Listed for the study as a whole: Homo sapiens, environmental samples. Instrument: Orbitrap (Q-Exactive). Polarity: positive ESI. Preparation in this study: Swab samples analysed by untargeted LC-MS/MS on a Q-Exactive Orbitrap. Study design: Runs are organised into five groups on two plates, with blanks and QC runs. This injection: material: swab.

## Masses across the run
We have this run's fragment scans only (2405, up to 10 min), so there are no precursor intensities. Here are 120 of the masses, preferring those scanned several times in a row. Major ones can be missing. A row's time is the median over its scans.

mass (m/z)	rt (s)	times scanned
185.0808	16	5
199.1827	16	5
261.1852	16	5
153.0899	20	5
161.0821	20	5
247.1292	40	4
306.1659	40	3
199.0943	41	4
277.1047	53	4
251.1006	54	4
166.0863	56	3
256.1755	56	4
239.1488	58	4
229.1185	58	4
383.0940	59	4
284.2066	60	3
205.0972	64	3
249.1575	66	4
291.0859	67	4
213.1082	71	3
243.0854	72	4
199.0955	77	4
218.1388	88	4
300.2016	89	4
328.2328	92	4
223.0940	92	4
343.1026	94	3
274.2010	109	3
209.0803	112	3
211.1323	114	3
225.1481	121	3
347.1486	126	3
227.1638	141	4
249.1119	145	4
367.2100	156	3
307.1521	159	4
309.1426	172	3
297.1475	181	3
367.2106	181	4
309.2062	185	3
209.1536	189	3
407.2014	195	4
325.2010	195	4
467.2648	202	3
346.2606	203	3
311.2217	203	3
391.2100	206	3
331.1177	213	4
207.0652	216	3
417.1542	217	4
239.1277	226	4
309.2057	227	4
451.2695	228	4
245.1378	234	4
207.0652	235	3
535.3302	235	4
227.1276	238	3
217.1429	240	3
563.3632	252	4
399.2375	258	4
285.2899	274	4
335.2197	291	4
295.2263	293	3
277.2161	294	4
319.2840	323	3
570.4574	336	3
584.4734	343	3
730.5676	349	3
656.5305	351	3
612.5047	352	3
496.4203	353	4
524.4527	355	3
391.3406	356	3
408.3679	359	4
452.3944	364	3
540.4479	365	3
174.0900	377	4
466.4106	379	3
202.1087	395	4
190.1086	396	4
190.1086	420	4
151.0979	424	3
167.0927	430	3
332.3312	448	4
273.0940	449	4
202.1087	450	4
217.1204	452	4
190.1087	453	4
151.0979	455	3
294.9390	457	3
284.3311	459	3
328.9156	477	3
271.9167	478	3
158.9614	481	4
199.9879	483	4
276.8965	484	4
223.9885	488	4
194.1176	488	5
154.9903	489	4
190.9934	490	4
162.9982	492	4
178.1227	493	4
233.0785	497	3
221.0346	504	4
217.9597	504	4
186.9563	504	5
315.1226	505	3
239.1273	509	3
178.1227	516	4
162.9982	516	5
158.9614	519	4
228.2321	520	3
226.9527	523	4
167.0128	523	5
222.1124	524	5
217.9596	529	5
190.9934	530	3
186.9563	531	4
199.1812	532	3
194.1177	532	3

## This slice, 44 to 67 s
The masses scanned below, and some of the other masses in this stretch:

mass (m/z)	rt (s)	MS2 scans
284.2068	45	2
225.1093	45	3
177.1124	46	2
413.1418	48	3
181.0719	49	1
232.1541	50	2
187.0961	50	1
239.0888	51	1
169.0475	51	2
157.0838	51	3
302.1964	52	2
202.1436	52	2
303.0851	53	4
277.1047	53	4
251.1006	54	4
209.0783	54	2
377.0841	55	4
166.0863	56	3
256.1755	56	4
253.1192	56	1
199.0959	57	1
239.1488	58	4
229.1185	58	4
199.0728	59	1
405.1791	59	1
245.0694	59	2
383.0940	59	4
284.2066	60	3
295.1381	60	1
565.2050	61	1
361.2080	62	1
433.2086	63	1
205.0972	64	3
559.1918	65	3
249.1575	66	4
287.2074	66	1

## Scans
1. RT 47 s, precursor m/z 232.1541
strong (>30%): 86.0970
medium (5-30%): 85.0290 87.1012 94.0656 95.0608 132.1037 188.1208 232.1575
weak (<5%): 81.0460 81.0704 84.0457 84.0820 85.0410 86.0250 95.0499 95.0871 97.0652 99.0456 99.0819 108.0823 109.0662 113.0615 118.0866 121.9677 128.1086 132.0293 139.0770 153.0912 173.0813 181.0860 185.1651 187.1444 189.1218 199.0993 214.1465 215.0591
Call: The ion is C11H22NO4+. Confidence 1.00.
Peak assignments:
85.0290: C4H5O2+
86.0970: C5H12N+
94.0656: C6H8N+
132.0293: C4H6NO4+

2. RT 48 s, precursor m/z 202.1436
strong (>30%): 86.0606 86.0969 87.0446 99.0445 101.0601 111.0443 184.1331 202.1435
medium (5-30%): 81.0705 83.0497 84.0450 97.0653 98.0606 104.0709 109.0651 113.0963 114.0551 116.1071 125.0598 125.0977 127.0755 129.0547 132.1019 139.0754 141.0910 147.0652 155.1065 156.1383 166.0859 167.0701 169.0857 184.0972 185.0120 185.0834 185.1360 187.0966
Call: Ion C10H20NO3+, likely [M+H]+ of C10H19NO3; structure open. Confidence 0.89.
Peak assignments:
81.0705: C6H9+
83.0497: C5H7O+
84.0450: C4H6NO+
86.0606: C4H8NO+
86.0969: C5H12N+
87.0446: C4H7O2+
97.0653: C6H9O+
98.0606: C5H8NO+
99.0445: C5H7O2+
101.0601: C5H9O2+
104.0709: C4H10NO2+ (loss of C6H10O)
109.0651: C7H9O+
111.0443: C6H7O2+
113.0963: C7H13O+ (loss of C3H7NO2)
114.0551: C5H8NO2+ (loss of C5H12O)
116.1071: C6H14NO+ (loss of C4H6O2)
125.0598: C7H9O2+
127.0755: C7H11O2+ (loss of C3H9NO)
129.0547: C6H9O3+ (loss of C4H11N)
132.1019: C6H14NO2+ (loss of C4H6O)
139.0754: C8H11O2+
141.0910: C8H13O2+ (loss of C2H7NO)
155.1065: C9H15O2+ (loss of CH5NO)
156.1383: C9H18NO+ (loss of CH2O2)
184.1331: C10H18NO2+ (loss of H2O)
202.1435: C10H20NO3+ (precursor)

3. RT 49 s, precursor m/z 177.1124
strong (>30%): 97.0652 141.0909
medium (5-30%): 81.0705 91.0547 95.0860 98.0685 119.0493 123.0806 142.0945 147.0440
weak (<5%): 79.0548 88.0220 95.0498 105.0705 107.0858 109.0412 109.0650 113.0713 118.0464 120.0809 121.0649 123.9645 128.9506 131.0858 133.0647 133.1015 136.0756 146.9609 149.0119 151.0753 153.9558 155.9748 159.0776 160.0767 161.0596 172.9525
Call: Ion C8H17O4+, likely [M+H]+ of C8H16O4; structure open. Confidence 0.97.
Candidates for C8H16O4 [M+H]+, with the chance of each:
CC(O)C1(O)CCC(O)OC1C (in silico) (0.18)
2,3-Dihydropyrenophorolic acid, CC(O)CCC(O)CCC(=O)O (0.04)
something else (0.78)
Peak assignments:
81.0705: C6H9+
91.0547: C7H7+
95.0860: C7H11+
97.0652: C6H9O+
141.0909: C8H13O2+ (loss of 2 H2O)

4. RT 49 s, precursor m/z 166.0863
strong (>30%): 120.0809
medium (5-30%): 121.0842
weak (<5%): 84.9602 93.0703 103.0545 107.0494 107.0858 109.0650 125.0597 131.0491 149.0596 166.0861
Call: The ion is C9H12NO2+. Confidence 1.00.
Peak assignments:
120.0809: C8H10N+ (loss of CH2O2)
166.0861: C9H12NO2+ (precursor)

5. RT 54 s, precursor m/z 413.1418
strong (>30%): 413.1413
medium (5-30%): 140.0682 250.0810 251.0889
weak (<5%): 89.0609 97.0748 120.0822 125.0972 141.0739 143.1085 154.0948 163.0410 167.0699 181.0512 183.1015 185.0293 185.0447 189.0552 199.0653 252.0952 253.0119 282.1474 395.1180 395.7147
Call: Ion C17H26NaO10+, likely [M+Na]+ of C17H26O10; structure open. Confidence 0.96.
Candidates for C17H26O10 [M+Na]+, with the chance of each:
COc1cc(CC(O)CO)cc(OC)c1OC1OC(CO)C(O)C(O)C1O (0.48)
something else (0.52)
Peak assignments:
167.0699: C9H11O3+
183.1015: C10H15O3+
185.0293: C4H9O8+
185.0447: C8H9O5+
189.0552: C11H9O3+
250.0810: C11H15NaO5+•
251.0889: C11H16NaO5+
413.1413: C17H26NaO10+ (precursor)

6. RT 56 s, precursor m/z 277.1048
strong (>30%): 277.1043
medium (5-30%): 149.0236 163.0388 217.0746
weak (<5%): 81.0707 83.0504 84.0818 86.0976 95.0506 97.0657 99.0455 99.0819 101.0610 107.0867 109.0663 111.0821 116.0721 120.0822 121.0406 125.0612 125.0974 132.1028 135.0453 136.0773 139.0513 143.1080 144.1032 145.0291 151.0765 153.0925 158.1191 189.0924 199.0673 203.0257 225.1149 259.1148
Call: Small ions: 97.0657 C6H9O+, 81.0707 C6H9+.

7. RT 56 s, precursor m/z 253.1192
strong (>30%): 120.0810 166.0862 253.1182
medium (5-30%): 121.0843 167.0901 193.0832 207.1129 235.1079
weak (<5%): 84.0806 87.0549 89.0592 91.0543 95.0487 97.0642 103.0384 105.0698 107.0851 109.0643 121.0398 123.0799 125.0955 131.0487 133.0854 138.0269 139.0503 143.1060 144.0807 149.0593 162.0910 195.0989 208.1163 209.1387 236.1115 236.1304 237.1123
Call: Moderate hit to Ser-phe, c1ccc(CC(NC(=O)C(N)CO)C(=O)O)cc1; C12H16N2O4 as [M+H]+. The formula is firmer than the structure.
Peak assignments:
84.0806: C5H10N+
87.0549: C3H7N2O+
105.0698: C8H9+
120.0810: C8H10N+
131.0487: C9H7O+
139.0503: C6H7N2O2+
144.0807: C10H10N+
149.0593: C9H9O2+
162.0910: C10H12NO+ (loss of C2H5NO3)
166.0862: C9H12NO2+ (loss of C3H5NO2)
207.1129: C11H15N2O2+ (loss of CH2O2)
235.1079: C12H15N2O3+ (loss of H2O)
253.1182: C12H17N2O4+ (precursor)

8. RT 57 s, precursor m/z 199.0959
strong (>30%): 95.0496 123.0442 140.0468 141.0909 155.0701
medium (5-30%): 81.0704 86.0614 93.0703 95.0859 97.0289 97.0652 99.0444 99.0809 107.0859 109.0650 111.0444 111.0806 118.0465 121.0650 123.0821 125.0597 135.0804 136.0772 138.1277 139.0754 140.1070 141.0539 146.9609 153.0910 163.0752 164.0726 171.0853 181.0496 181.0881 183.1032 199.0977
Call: The ion is C10H15O4+. This scan alone may not settle the call. Confidence 0.96.
Peak assignments:
81.0704: C6H9+
93.0703: C7H9+
95.0496: C6H7O+
95.0859: C7H11+
97.0289: C5H5O2+
97.0652: C6H9O+
99.0444: C5H7O2+
99.0809: C6H11O+
107.0859: C8H11+ (loss of C2H4O4)
109.0650: C7H9O+ (loss of C3H6O3)
111.0444: C6H7O2+ (loss of C4H8O2)
111.0806: C7H11O+ (loss of C3H4O3)
121.0650: C8H9O+ (loss of C2H6O3)
123.0442: C7H7O2+ (loss of C3H8O2)
125.0597: C7H9O2+ (loss of C3H6O2)
135.0804: C9H11O+ (loss of CH2O2 + H2O)
139.0754: C8H11O2+ (loss of C2H4O2)
140.0468: C7H8O3+•
141.0539: C7H9O3+ (loss of C3H6O)
141.0909: C8H13O2+ (loss of C2H2O2)
153.0910: C9H13O2+ (loss of CH2O2)
155.0701: C8H11O3+ (loss of C2H4O)
163.0752: C10H11O2+ (loss of 2 H2O)
199.0977: C10H15O4+ (precursor)

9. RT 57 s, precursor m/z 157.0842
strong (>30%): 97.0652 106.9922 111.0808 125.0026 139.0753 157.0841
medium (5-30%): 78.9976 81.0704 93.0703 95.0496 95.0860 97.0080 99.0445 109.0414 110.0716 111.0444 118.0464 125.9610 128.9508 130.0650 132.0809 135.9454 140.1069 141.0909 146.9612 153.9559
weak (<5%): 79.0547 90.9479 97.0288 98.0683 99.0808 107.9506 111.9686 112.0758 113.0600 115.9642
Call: Tentative composition C6H14NaO3+. This spectrum alone may not be enough to confirm it.

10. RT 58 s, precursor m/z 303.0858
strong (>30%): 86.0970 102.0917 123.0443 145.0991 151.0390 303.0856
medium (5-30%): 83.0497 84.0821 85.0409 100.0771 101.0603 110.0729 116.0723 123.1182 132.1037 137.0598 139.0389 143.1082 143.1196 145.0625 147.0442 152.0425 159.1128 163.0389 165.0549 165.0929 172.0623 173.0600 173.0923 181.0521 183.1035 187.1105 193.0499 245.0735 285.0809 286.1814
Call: Small ions: 173.0923 C7H13N2O3+, 159.1128 C7H15N2O2+, 123.0443 C7H7O2+, 102.0917 C5H12NO+, 101.0603 C5H9O2+, 86.0970 C5H12N+, 83.0497 C5H7O+.

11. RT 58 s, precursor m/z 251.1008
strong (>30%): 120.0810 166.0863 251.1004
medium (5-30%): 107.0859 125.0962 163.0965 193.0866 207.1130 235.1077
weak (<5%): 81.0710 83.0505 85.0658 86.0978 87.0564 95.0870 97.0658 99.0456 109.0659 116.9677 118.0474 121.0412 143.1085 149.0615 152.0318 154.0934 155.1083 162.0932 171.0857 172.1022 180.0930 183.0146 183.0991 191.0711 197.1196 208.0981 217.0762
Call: Tentative composition C10H16N2NaO4+. This scan alone may not settle the call. Confidence 0.65.
Candidates for C10H16N2O4 [M+Na]+, with the chance of each:
3-(3,6-dioxo-5-propan-2-ylpiperazin-2-yl)propanoic acid, CC(C)C1NC(=O)C(CCC(=O)O)NC1=O (0.20)
something else (0.80)
Peak assignments:
107.0859: C8H11+
120.0810: C8H10N+
152.0318: C5H7NNaO3+ (loss of C5H9NO)
163.0965: C7H15O4+ (loss of C3HN2Na)
166.0863: C9H12NO2+ (loss of CH4NNaO2)
183.0991: C8H16NaO3+ (loss of C2N2O)
251.1004: C10H16N2NaO4+ (precursor)

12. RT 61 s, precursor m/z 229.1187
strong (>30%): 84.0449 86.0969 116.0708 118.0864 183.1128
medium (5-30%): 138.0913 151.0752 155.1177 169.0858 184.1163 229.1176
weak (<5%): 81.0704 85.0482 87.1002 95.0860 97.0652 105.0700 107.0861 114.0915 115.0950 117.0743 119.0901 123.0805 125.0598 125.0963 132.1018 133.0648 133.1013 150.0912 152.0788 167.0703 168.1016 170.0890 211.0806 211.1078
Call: Formula C10H16N2O4, ion [M+H]+. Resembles Pyroglutamylvaline (CC(C)C(NC(=O)C1CCC(=O)N1)C(=O)O) but not peak for peak; possibly an isomer.
Peak assignments:
84.0449: C4H6NO+
86.0969: C5H12N+
116.0708: C5H10NO2+
118.0864: C5H12NO2+
138.0913: C8H12NO+ (loss of C2H5NO3)
155.1177: C8H15N2O+ (loss of C2H2O3)
183.1128: C9H15N2O2+ (loss of CH2O2)
211.1078: C10H15N2O3+ (loss of H2O)
229.1176: C10H17N2O4+ (precursor)

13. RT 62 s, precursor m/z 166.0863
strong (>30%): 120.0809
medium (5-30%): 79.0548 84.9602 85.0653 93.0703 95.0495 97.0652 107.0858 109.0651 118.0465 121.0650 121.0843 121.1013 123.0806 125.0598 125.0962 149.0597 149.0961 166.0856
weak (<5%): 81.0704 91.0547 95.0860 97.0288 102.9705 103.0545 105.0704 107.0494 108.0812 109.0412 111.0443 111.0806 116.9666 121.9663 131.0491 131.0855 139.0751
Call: Ion C9H12NO2+, likely [M+H]+ of C9H11NO2; structure open. Confidence 1.00.
Candidates for C9H11NO2 [M+H]+, with the chance of each:
Phenylalanine, NC(Cc1ccccc1)C(=O)O (0.46)
something else (0.54)
Peak assignments:
79.0548: C6H7+ (loss of C3H5NO2)
81.0704: C6H9+ (loss of C3H3NO2)
85.0653: C5H9O+ (loss of C4H3NO)
91.0547: C7H7+ (loss of C2H5NO2)
93.0703: C7H9+ (loss of C2H3NO2)
95.0495: C6H7O+ (loss of C3H5NO)
97.0652: C6H9O+ (loss of C3H3NO)
107.0494: C7H7O+ (loss of C2H5NO)
107.0858: C8H11+ (loss of CHNO2)
109.0651: C7H9O+ (loss of C2H3NO)
120.0809: C8H10N+ (loss of CH2O2)
121.0650: C8H9O+ (loss of CH3NO)
125.0598: C7H9O2+ (loss of C2H3N)
139.0751: C8H11O2+ (loss of HCN)
149.0597: C9H9O2+ (loss of NH3)
166.0856: C9H12NO2+ (precursor)

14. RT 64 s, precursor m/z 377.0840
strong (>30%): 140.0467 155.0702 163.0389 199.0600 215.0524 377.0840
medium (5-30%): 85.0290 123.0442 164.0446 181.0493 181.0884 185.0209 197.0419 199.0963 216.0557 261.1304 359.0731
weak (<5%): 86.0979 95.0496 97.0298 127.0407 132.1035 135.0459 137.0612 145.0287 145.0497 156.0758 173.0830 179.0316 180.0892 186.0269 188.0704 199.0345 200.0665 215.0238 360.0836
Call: Likely Chlorogenic Acid, O=C(C=Cc1ccc(O)c(O)c1)OC1CC(O)(C(=O)O)CC(O)C1O or a close isomer (C16H18O9, [M+Na]+). This scan alone may not settle the call. Confidence 0.78.
Candidates for C16H18O9 [M+Na]+, with the chance of each:
Chlorogenic Acid, O=C(C=Cc1ccc(O)c(O)c1)OC1CC(O)(C(=O)O)CC(O)C1O (0.25)
Cryptochlorogenic acid, O=C(C=Cc1ccc(O)c(O)c1)OC1C(O)CC(O)(C(=O)O)CC1O (0.07)
O=COC1(O)CC(O)C(OC(=O)C=Cc2ccc(O)c(O)c2)C(O)C1 (0.05)
1-Caffeoylquinic acid, O=C(C=Cc1ccc(O)c(O)c1)OC1(C(=O)O)CC(O)C(O)C(O)C1 (0.05)
O=C(C=Cc1ccc(O)c(O)c1)OC1CC(O)C(C(=O)O)C(O)C1O (0.03)
something else (0.55)
Peak assignments:
85.0290: C4H5O2+
95.0496: C6H7O+
123.0442: C7H7O2+
140.0467: C7H8O3+•
145.0287: C9H5O2+
145.0497: C6H9O4+
155.0702: C8H11O3+
163.0389: C9H7O3+
179.0316: C7H8NaO4+
181.0493: C9H9O4+
185.0209: C9H6NaO3+
197.0419: C7H10NaO5+
199.0600: C9H11O5+
199.0963: C10H15O4+
215.0524: C7H12NaO6+
359.0731: C16H16NaO8+ (loss of H2O)
377.0840: C16H18NaO9+ (precursor)

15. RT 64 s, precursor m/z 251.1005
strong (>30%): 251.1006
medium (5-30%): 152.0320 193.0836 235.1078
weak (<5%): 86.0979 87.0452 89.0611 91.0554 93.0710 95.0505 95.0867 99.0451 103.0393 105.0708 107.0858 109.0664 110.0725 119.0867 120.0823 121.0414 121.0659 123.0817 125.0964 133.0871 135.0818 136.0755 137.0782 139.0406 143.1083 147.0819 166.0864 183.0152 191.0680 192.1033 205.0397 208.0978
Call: Comes out with scan 12, and together they fit one molecule, C10H16N2O4, as [M+H]+ there and [M+Na]+ here. The ion is then C10H16N2NaO4+.
Candidates for C10H16N2O4 [M+Na]+, with the chance of each:
3-(3,6-dioxo-5-propan-2-ylpiperazin-2-yl)propanoic acid, CC(C)C1NC(=O)C(CCC(=O)O)NC1=O (0.23)
something else (0.77)
Peak assignments:
99.0451: C5H7O2+
103.0393: C4H7O3+
105.0708: C8H9+
107.0858: C8H11+
121.0659: C8H9O+
136.0755: C8H10NO+
152.0320: C5H7NNaO3+ (loss of C5H9NO)
166.0864: C9H12NO2+ (loss of CH4NNaO2)
191.0680: C9H12NaO3+ (loss of CH4N2O)
193.0836: C9H14NaO3+ (loss of CH2N2O)
251.1006: C10H16N2NaO4+ (precursor)

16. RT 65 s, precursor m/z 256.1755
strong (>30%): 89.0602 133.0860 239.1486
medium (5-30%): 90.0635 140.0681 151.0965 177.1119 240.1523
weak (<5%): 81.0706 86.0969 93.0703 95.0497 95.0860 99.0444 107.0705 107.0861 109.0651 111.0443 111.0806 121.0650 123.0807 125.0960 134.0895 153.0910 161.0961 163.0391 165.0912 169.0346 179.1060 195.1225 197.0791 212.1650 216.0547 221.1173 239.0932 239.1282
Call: [M+NH4]+ of C10H22O6, probably pentaethylene glycol, OCCOCCOCCOCCOCCO. Confidence 0.89.
Candidates for C10H22O6 [M+NH4]+, with the chance of each:
pentaethylene glycol, OCCOCCOCCOCCOCCO (0.89)
something else (0.11)
Peak assignments:
89.0602: C4H9O2+ (*CCOCCO)
133.0860: C6H13O3+ (*CCOCCOCCO)
151.0965: C6H15O4+ (*OCCOCCOCCO)
177.1119: C8H17O4+ (*CCOCCOCCOCCO)
239.1486: C10H23O6+ (loss of NH3)

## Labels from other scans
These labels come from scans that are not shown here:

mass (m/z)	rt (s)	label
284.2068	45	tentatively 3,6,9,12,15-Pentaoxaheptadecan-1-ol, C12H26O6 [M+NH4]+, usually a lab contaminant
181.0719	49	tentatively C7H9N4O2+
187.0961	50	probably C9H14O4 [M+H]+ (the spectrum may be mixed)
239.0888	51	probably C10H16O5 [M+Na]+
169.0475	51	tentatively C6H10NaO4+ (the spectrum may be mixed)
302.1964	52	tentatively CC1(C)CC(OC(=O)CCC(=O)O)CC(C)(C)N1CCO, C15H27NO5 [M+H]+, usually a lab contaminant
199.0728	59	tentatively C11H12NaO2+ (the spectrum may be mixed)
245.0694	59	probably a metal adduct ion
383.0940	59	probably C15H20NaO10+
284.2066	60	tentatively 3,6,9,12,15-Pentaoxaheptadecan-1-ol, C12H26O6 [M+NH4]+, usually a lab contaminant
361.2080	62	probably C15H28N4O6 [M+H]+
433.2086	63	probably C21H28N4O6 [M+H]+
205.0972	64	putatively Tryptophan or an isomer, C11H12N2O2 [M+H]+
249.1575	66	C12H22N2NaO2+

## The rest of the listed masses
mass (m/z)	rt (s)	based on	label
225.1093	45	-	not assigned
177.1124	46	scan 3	probably C8H16O4 [M+H]+
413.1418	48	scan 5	probably C17H26O10 [M+Na]+
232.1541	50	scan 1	C11H22NO4+
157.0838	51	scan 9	tentatively C6H14NaO3+
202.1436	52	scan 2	probably C10H19NO3 [M+H]+
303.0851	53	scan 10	not assigned
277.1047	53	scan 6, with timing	probably [M+K]+ of the molecule that gives 256.1755 (likely pentaethylene glycol), usually a lab contaminant
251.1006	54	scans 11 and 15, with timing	probably [M+Na]+ of the molecule that gives 229.1185 (tentatively Pyroglutamylvaline or an isomer)
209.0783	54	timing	probably [M+Na]+ of the molecule that gives 187.0961 (C9H14O4)
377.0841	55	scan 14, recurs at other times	likely Chlorogenic Acid or an isomer, C16H18O9 [M+Na]+ (perhaps background, or a peak's tail)
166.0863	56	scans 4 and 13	probably C9H11NO2 [M+H]+
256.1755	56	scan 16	likely pentaethylene glycol, C10H22O6 [M+NH4]+, usually a lab contaminant
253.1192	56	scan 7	tentatively Ser-phe or an isomer, C12H16N2O4 [M+H]+
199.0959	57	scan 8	probably C10H15O4+
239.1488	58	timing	probably [M+H]+ of the molecule that gives 256.1755 (likely pentaethylene glycol), usually a lab contaminant
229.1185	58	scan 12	tentatively Pyroglutamylvaline or an isomer, C10H16N2O4 [M+H]+
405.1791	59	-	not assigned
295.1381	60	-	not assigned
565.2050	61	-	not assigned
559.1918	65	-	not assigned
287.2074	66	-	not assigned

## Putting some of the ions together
- At 50 s, 2 masses probably come from one molecule, C9H14O4: 187.0961 [M+H]+ and 209.0783 [M+Na]+.
- At 56 s, 3 masses probably come from one molecule, likely pentaethylene glycol (C10H22O6), usually a lab contaminant: 256.1755 [M+NH4]+, 239.1488 [M+H]+ and 277.1047 [M+K]+.
- At 58 s, 2 masses probably come from one molecule, tentatively Pyroglutamylvaline or an isomer (C10H16N2O4): 229.1185 [M+H]+ and 251.1006 [M+Na]+.